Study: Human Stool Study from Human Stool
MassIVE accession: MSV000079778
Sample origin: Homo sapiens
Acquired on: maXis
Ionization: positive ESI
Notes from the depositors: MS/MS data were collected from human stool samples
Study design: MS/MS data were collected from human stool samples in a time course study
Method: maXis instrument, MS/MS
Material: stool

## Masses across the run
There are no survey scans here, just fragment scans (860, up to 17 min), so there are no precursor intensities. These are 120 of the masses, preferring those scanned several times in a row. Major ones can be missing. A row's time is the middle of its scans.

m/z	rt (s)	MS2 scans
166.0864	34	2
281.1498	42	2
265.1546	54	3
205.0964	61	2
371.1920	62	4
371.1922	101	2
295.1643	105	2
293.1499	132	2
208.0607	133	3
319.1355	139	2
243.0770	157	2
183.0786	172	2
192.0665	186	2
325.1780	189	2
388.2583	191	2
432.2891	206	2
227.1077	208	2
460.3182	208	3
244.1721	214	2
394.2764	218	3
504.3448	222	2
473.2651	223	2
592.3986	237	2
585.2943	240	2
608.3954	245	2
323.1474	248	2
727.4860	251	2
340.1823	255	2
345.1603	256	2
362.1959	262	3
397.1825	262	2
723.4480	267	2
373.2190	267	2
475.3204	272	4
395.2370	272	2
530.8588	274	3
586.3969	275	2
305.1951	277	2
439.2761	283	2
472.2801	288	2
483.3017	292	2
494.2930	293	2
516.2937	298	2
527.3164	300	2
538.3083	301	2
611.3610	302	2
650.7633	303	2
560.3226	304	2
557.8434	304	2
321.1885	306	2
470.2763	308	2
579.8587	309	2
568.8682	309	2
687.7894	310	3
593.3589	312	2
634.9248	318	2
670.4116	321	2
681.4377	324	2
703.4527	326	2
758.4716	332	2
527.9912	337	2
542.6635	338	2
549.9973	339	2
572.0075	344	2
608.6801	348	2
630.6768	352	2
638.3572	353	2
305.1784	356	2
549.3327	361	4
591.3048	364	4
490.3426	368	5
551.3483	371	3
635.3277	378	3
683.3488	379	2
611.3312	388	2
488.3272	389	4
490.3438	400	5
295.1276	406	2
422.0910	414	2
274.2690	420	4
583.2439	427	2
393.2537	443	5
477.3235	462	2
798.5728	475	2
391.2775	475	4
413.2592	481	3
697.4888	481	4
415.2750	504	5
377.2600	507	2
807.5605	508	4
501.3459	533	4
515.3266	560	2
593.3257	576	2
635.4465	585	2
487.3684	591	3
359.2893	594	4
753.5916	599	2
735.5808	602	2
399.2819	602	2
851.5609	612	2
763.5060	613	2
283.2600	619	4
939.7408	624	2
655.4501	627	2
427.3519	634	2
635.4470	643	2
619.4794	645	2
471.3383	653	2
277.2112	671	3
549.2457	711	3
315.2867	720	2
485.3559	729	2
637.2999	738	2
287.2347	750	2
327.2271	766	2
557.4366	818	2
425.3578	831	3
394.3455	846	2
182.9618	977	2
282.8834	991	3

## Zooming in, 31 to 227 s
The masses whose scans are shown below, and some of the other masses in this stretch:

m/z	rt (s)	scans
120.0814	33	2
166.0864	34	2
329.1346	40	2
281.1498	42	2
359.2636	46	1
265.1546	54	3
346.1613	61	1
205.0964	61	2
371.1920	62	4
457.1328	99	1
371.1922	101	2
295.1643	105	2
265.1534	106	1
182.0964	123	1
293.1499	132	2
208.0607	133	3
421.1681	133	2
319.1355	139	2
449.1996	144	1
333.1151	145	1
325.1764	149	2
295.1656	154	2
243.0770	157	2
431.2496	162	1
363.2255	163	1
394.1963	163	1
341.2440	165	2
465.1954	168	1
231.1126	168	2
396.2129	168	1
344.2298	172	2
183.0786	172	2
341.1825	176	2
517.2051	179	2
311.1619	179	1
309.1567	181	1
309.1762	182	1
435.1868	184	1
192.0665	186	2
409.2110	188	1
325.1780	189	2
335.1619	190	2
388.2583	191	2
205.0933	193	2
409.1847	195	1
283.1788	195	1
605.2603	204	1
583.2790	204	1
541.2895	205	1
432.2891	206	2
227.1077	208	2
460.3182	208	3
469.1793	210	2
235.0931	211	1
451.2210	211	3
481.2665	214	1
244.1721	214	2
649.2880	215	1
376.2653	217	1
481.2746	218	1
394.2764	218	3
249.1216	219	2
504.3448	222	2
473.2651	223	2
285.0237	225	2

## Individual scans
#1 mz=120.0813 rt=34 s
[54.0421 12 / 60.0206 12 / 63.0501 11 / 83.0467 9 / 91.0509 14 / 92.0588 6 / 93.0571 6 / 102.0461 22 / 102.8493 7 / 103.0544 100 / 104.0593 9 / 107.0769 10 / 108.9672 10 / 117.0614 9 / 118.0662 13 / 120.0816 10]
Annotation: Composition C8H10N+; not identified further. A better scan would help confirm this. (p = 0.95).
Assigned peaks: 103.0544: C8H7+ (NH3 lost) | 120.0816: precursor

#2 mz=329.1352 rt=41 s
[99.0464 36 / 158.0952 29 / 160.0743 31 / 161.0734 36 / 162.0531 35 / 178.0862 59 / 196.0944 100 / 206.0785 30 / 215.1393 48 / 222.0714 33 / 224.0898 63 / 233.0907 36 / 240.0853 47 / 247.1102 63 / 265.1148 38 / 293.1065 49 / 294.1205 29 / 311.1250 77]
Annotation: Likely formula C14H20N2O7 ([M+H]+, ion C14H21N2O7+). A better scan would help confirm this. (p = 0.84).
Assigned peaks: 158.0952: C11H12N+ (C3H9NO7 lost) | 160.0743: C10H10NO+ (C4H11NO6 lost) | 178.0862: C10H12NO2+ (C4H9NO5 lost) | 215.1393: C10H19N2O3+ (C4H2O4 lost) | 233.0907: C12H13N2O3+ | 240.0853: C11H14NO5+ (C3H7NO2 lost) | 247.1102: C13H15N2O3+ | 311.1250: C14H19N2O6+ (H2O lost)

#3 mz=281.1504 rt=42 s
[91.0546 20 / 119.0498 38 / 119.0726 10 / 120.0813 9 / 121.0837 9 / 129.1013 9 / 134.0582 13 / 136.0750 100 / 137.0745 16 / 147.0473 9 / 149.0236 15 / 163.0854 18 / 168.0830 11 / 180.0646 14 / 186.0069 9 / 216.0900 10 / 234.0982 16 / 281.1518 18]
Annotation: Likely formula C14H20N2O4 ([M+H]+, ion C14H21N2O4+). (p = 0.90). Likely class: Carboxylic acids and derivatives. A better scan would help confirm this.
Assigned peaks: 91.0546: C7H7+ (C7H14N2O4 lost) | 119.0498: C8H7O+ (C6H14N2O3 lost) | 120.0813: C8H10N+ (C6H11NO4 lost) | 129.1013: C6H13N2O+ (C8H8O3 lost) | 136.0750: C8H10NO+ (C6H11NO3 lost) | 149.0236: C8H5O3+ (C6H16N2O lost) | 163.0854: C9H11N2O+ (C5H10O3 lost) | 180.0646: C9H10NO3+ (C5H11NO lost) | 281.1518: precursor
Chance of each structure for C14H20N2O4 [M+H]+: 0.08 2-(5-aminopentanoylamino)-3-(4-hydroxyphenyl)propanoic acid, NCCCCC(=O)NC(Cc1ccc(O)cc1)C(=O)O | 0.07 Val-Tyr, CC(C)C(N)C(=O)NC(Cc1ccc(O)cc1)C(=O)O | 0.04 Tyrosyl-Valine, CC(C)C(NC(=O)C(N)Cc1ccc(O)cc1)C(=O)O | 0.81 something else

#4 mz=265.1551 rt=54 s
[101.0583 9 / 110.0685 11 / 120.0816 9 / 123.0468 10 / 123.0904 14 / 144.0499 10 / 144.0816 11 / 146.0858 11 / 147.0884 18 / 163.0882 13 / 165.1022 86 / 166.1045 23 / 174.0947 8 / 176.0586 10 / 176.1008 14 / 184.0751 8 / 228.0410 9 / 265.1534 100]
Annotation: Likely formula C14H20N2O3 ([M+H]+, ion C14H21N2O3+). A better scan would help confirm this. (p = 0.73).
Assigned peaks: 101.0583: C5H9O2+ (C9H12N2O lost) | 120.0816: C8H10N+ (C6H11NO3 lost) | 123.0904: C7H11N2+ (C7H10O3 lost) | 144.0816: C10H10N+ (C4H11NO3 lost) | 163.0882: C9H11N2O+ (C5H10O2 lost) | 165.1022: C9H13N2O+ (C5H8O2 lost) | 184.0751: C12H10NO+ | 265.1534: precursor

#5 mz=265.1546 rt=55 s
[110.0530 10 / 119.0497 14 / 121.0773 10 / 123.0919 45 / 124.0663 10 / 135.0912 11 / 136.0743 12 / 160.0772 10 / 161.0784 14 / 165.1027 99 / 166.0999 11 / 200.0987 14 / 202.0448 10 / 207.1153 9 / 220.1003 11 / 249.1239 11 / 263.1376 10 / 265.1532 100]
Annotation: Likely formula C14H20N2O3 ([M+H]+, ion C14H21N2O3+). A better scan would help confirm this. (p = 0.76).
Assigned peaks: 119.0497: C8H7O+ (C6H14N2O2 lost) | 121.0773: C7H9N2+ (C7H12O3 lost) | 123.0919: C7H11N2+ (C7H10O3 lost) | 135.0912: C8H11N2+ (C6H10O3 lost) | 136.0743: C8H10NO+ (C6H11NO2 lost) | 160.0772: C10H10NO+ (C4H11NO2 lost) | 165.1027: C9H13N2O+ (C5H8O2 lost) | 207.1153: C11H15N2O2+ (C3H6O lost) | 249.1239: C13H17N2O3+ (CH4 lost) | 265.1532: precursor

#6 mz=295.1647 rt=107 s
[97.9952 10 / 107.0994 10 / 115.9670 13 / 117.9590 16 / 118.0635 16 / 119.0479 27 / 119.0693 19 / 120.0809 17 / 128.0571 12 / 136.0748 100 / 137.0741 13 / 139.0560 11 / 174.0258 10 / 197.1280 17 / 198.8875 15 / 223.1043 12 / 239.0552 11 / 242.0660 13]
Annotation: Likely formula C15H22N2O4 ([M+H]+, ion C15H23N2O4+). A better scan would help confirm this. (p = 0.82).
Assigned peaks: 118.0635: C8H8N+ (C7H15NO4 lost) | 119.0479: C8H7O+ (C7H16N2O3 lost) | 119.0693: C5H11O3+ (C10H12N2O lost) | 120.0809: C8H10N+ (C7H13NO4 lost) | 136.0748: C8H10NO+ (C7H13NO3 lost) | 139.0560: C11H7+ | 197.1280: C10H17N2O2+ (C5H6O2 lost)

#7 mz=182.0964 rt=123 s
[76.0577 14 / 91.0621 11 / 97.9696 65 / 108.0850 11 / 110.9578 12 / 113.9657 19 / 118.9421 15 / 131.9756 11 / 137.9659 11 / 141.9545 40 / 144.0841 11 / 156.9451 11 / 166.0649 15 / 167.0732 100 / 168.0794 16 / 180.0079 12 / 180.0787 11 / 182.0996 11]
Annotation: Best ion formula, uncertain: C13H12N+. Some main peaks are unassigned, so the spectrum may be mixed.

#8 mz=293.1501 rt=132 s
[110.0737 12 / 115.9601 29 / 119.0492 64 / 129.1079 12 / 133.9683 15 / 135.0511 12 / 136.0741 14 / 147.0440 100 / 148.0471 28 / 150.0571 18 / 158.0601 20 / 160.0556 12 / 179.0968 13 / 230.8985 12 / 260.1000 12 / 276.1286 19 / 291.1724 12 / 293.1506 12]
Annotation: Unknown.

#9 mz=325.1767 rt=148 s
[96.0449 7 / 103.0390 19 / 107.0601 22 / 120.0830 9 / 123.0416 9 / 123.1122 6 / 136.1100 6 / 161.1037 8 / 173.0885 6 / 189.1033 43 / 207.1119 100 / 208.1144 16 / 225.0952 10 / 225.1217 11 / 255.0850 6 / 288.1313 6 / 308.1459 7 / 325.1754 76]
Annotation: Best ion formula, uncertain: C16H25N2O5+. A better scan would help confirm this. (p = 0.83).
Assigned peaks: 96.0449: C5H6NO+ | 103.0390: C4H7O3+ | 107.0601: C6H7N2+ | 123.0416: C2H7N2O4+ | 189.1033: C11H13N2O+ (C5H12O4 lost) | 207.1119: C11H15N2O2+ (C5H10O3 lost) | 225.1217: C11H17N2O3+ (C5H8O2 lost) | 308.1459: C16H22NO5+ (NH3 lost) | 325.1754: precursor

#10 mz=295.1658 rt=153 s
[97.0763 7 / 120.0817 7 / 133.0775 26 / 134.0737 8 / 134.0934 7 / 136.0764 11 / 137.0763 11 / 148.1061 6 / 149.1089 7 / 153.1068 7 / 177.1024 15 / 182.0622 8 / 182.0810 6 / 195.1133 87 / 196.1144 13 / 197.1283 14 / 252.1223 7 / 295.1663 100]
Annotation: Likely H-Tyr-Leu-OH, CC(C)CC(NC(=O)C(N)Cc1ccc(O)cc1)C(=O)O or a close isomer (C15H22N2O4, [M+H]+). A better scan would help confirm this. (p = 0.81).
Assigned peaks: 97.0763: C5H9N2+ (C10H14O4 lost) | 120.0817: C8H10N+ (C7H13NO4 lost) | 133.0775: C8H9N2+ (C7H14O4 lost) | 136.0764: C8H10NO+ (C7H13NO3 lost) | 149.1089: C9H13N2+ (C6H10O4 lost) | 177.1024: C10H13N2O+ (C5H10O3 lost) | 182.0622: C12H8NO+ | 182.0810: C9H12NO3+ (C6H11NO lost) | 195.1133: C10H15N2O2+ (C5H8O2 lost) | 197.1283: C10H17N2O2+ (C5H6O2 lost) | 252.1223: C13H18NO4+ (C2H5N lost) | 295.1663: precursor

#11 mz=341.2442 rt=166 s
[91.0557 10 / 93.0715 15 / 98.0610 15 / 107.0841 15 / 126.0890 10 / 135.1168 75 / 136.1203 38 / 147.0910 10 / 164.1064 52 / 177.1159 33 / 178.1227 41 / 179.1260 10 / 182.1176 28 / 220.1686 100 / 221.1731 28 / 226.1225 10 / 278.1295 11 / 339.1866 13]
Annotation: Low-mass fragments fit 93.0715 C7H9+. Ranked ion formulas (unconfirmed): C18H33N2O4+ 0.34.

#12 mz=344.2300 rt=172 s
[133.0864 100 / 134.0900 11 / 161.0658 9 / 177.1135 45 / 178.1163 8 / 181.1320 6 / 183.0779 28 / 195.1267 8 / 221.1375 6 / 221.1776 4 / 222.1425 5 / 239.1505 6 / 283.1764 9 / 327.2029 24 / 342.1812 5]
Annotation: Tentatively heptaethylene glycol, OCCOCCOCCOCCOCCOCCOCCO (C14H30O8, [M+NH4]+). A better scan would help confirm this. (p = 0.54).
Assigned peaks: 133.0864: C6H13O3+ | 177.1135: C8H17O4+ | 239.1505: C10H23O6+ (C4H11NO2 lost) | 283.1764: C12H27O7+ (C2H7NO lost) | 327.2029: C14H31O8+ (NH3 lost)
Chance of each structure for C14H30O8 [M+NH4]+: 0.54 heptaethylene glycol, OCCOCCOCCOCCOCCOCCOCCO | 0.46 something else

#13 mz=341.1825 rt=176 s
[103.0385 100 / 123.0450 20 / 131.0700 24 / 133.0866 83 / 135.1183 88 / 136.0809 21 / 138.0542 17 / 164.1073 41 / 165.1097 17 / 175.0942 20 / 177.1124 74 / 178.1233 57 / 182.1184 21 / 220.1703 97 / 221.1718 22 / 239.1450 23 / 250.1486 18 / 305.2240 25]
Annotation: Low-mass fragments fit 135.1183 C10H15+, 103.0385 C4H7O3+.

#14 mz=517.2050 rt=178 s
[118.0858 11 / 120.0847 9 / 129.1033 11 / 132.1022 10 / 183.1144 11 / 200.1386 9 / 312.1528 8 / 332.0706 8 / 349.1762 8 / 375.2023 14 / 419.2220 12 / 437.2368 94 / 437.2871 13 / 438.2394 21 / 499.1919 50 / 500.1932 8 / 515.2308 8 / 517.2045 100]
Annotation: Precursor loses H2O to 499.1919, HPO3 to 437.2368. Low-mass fragments fit 118.0858 C5H12NO2+.

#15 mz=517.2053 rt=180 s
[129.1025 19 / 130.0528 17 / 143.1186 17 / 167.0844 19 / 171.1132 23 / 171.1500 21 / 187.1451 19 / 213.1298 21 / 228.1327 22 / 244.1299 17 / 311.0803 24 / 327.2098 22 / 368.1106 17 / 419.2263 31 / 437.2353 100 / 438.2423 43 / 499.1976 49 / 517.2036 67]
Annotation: Precursor loses H2O to 499.1976, HPO3 to 437.2353, H3PO4 to 419.2263.

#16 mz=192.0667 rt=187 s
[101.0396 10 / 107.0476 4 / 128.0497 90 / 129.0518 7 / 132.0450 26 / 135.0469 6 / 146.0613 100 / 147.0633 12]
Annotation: Likely (2-oxo-2,3-dihydro-1H-indol-3-yl)acetic acid, O=C(O)CC1C(O)=Nc2ccccc21 (C10H9NO3, [M+H]+). (p = 0.80). Likely class: Indoles and derivatives. A better scan would help confirm this.
Assigned peaks: 101.0396: C8H5+ (C2H5NO3 lost) | 107.0476: C7H7O+ (C3H3NO2 lost) | 128.0497: C9H6N+ (CH2O2 + H2O lost) | 132.0450: C8H6NO+ (piece *C1C(O)=Nc2ccccc21) | 146.0613: C9H8NO+ (CH2O2 lost)
Chance of each structure for C10H9NO3 [M+H]+: 0.80 (2-oxo-2,3-dihydro-1H-indol-3-yl)acetic acid, O=C(O)CC1C(O)=Nc2ccccc21 | 0.20 something else

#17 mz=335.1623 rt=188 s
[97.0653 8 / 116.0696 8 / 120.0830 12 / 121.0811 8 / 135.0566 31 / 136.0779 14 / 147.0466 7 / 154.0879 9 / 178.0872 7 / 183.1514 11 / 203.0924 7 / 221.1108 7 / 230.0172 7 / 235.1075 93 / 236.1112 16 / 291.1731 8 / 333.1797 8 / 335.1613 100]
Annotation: Low-mass fragments fit 154.0879 C8H12NO2+, 116.0696 C5H10NO2+. Ranked ion formulas (unconfirmed): C14H27N2O5S+ 0.12.

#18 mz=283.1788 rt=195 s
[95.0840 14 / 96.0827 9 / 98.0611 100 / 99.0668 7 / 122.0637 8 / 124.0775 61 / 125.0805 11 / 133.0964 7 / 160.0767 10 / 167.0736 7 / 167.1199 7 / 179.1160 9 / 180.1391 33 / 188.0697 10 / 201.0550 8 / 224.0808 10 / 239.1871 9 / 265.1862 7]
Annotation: Low-mass fragments fit 167.1199 C9H15N2O+, 124.0775 C7H10NO+. Ranked ion formulas (unconfirmed): C18H23N2O+ 0.45.

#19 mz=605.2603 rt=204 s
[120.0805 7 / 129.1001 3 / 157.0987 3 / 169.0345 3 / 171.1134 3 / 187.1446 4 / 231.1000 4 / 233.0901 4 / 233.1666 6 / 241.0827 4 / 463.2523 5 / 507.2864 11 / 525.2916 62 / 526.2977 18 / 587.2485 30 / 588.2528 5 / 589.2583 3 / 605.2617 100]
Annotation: Precursor loses H2O to 587.2485, HPO3 to 525.2916, H3PO4 to 507.2864. Ranked ion formulas (unconfirmed): C23H47N2O12P2+ 0.41.

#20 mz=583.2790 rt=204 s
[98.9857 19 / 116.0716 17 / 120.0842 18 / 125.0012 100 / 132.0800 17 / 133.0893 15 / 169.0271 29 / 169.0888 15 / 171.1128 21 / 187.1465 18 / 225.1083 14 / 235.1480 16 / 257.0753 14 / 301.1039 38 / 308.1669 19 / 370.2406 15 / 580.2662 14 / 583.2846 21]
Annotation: Low-mass fragments fit 116.0716 C5H10NO2+. Ranked ion formulas (unconfirmed): C33H40N2NaO6+ 0.11.

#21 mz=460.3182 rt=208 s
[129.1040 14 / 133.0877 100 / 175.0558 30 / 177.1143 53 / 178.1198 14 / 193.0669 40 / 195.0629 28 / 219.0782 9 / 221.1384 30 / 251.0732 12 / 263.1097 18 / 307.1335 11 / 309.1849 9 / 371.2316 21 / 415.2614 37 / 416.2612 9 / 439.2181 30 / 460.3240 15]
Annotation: Precursor loses C2H7N to 415.2614. Low-mass fragments fit 129.1040 C6H13N2O+.

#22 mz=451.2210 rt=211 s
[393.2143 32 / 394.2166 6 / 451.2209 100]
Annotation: Ranked ion formulas (unconfirmed): C26H31N2O5+ 0.09.

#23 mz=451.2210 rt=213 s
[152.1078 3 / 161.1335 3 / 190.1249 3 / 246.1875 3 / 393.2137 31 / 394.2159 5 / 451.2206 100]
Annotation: Ranked ion formulas (unconfirmed): C26H31N2O5+ 0.11.

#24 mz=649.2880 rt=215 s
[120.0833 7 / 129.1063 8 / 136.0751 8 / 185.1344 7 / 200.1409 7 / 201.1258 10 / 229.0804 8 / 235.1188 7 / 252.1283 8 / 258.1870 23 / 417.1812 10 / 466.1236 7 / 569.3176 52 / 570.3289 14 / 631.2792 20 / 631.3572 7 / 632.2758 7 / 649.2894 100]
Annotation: Precursor loses H2O to 631.2792, HPO3 to 569.3176. Ranked ion formulas (unconfirmed): C36H43ClFN4O4+ 0.50; C36H43FN2O6P+ 0.50.

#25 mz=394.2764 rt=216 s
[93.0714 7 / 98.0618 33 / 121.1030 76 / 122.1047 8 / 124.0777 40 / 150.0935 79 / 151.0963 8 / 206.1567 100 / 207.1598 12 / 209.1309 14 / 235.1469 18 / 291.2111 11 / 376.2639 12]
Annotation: Precursor loses H2O to 376.2639. Low-mass fragments fit 121.1030 C9H13+, 98.0618 C5H8NO+, 93.0714 C7H9+.

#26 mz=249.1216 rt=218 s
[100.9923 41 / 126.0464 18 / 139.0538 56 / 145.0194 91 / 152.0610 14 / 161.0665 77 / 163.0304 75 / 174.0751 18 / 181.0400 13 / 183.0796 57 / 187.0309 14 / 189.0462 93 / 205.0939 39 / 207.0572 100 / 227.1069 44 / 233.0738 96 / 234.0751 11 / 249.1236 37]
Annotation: Probably not a sample metabolite as such: calcium adduct ion, CaC10H24NOCl+. (p = 0.53)

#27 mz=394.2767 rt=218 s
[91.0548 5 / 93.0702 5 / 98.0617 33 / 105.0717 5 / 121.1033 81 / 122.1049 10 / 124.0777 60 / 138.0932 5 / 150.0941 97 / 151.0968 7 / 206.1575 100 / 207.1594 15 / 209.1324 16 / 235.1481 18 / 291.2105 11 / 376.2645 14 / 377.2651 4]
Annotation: Precursor loses H2O to 376.2645. Low-mass fragments fit 98.0617 C5H8NO+.

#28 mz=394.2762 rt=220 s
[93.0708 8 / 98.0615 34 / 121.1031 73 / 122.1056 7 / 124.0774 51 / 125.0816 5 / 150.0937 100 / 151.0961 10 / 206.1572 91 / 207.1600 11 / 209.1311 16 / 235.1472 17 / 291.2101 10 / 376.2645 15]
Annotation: Precursor loses H2O to 376.2645. Low-mass fragments fit 124.0774 C7H10NO+, 121.1031 C9H13+, 93.0708 C7H9+.

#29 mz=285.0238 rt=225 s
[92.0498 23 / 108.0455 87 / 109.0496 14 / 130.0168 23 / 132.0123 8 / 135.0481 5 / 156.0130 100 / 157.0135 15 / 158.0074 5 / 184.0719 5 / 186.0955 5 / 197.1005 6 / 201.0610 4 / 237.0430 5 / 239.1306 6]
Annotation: Likely Sulfachloropyridazine, Nc1ccc(S(=O)(=O)Nc2ccc(Cl)nn2)cc1 (C10H9ClN4O2S, [M+H]+). (p = 0.80). Likely class: Benzene and substituted derivatives.
Assigned peaks: 92.0498: C6H6N+ (piece *c1ccc(N)cc1) | 108.0455: C6H6NO+ (C4H4ClN3OS lost) | 130.0168: C4H5ClN3+ (piece *Nc1ccc(Cl)nn1) | 132.0123: C4H6NO2S+ (C6H4ClN3 lost) | 156.0130: C6H6NO2S+ (piece *S(=O)(=O)c1ccc(N)cc1) | 237.0430: C9H9N4O2S+ (CHCl lost)
Chance of each structure for C10H9ClN4O2S [M+H]+: 0.80 Sulfachloropyridazine, Nc1ccc(S(=O)(=O)Nc2ccc(Cl)nn2)cc1 | 0.06 Sulfaclozine, Nc1ccc(S(=O)(=O)Nc2cncc(Cl)n2)cc1 | 0.14 something else

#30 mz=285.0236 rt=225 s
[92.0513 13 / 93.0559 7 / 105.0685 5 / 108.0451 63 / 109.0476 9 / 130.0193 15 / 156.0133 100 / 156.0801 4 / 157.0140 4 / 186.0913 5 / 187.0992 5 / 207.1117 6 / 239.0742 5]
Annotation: Likely Sulfachloropyridazine, Nc1ccc(S(=O)(=O)Nc2ccc(Cl)nn2)cc1 (C10H9ClN4O2S, [M+H]+). (p = 0.73). Likely class: Benzene and substituted derivatives.
Assigned peaks: 105.0685: C8H9+ (C2HClN4O2S lost) | 108.0451: C6H6NO+ (C4H4ClN3OS lost) | 156.0133: C6H6NO2S+ (piece *S(=O)(=O)c1ccc(N)cc1)
Chance of each structure for C10H9ClN4O2S [M+H]+: 0.73 Sulfachloropyridazine, Nc1ccc(S(=O)(=O)Nc2ccc(Cl)nn2)cc1 | 0.11 Sulfaclozine, Nc1ccc(S(=O)(=O)Nc2cncc(Cl)n2)cc1 | 0.16 something else

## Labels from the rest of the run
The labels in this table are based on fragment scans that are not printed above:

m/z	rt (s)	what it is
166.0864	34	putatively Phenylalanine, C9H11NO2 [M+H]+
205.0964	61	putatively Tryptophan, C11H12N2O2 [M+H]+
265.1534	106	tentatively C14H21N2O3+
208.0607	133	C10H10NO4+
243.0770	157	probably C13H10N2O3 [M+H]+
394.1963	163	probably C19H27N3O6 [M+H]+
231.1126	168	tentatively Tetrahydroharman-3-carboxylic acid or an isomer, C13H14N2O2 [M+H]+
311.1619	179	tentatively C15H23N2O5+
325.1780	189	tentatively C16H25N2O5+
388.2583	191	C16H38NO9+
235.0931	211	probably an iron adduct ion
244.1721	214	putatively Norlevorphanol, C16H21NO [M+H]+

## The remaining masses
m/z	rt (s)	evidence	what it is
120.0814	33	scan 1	probably C8H10N+
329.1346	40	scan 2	probably C14H20N2O7 [M+H]+
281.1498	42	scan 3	probably C14H20N2O4 [M+H]+
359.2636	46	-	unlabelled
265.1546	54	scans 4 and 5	probably C14H20N2O3 [M+H]+
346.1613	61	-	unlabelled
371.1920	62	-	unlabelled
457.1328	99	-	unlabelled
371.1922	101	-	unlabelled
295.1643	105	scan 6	probably C15H22N2O4 [M+H]+
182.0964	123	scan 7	tentatively C13H12N+ (the spectrum may be mixed)
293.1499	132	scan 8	unlabelled
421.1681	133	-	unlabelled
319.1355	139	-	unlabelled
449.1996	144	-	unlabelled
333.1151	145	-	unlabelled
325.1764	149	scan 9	tentatively C16H25N2O5+
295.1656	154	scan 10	likely H-Tyr-Leu-OH or an isomer, C15H22N2O4 [M+H]+
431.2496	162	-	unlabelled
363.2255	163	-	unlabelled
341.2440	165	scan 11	unlabelled
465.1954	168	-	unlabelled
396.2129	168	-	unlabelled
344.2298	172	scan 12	tentatively heptaethylene glycol, C14H30O8 [M+NH4]+, usually a lab contaminant
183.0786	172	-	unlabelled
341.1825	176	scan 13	unlabelled
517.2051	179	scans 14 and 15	unlabelled
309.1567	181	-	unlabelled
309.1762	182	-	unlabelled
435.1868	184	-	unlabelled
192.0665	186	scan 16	likely (2-oxo-2,3-dihydro-1H-indol-3-yl)acetic acid, C10H9NO3 [M+H]+
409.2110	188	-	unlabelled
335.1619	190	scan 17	unlabelled
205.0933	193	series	probably a PEG-type polymer or detergent, in a series 44.026 Da apart in neutral mass
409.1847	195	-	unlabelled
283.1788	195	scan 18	unlabelled
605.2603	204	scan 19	unlabelled
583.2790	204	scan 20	unlabelled
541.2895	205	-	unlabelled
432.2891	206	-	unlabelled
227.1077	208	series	probably a PEG-type polymer or detergent, in a series 44.026 Da apart in neutral mass
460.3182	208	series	probably a PEG-type polymer or detergent, in a series 44.026 Da apart in neutral mass
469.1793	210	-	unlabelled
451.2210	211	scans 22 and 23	unlabelled
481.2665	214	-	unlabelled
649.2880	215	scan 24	unlabelled
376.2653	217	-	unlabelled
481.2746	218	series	probably a PEG-type polymer or detergent, in a series 44.026 Da apart in neutral mass
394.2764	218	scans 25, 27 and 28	unlabelled
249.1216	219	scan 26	probably a calcium adduct ion, in a PEG-type series, so probably a contaminant
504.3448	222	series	probably a PEG-type polymer or detergent, in a series 44.026 Da apart in neutral mass
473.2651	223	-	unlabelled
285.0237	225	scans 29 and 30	likely Sulfachloropyridazine, C10H9ClN4O2S [M+H]+, often an added standard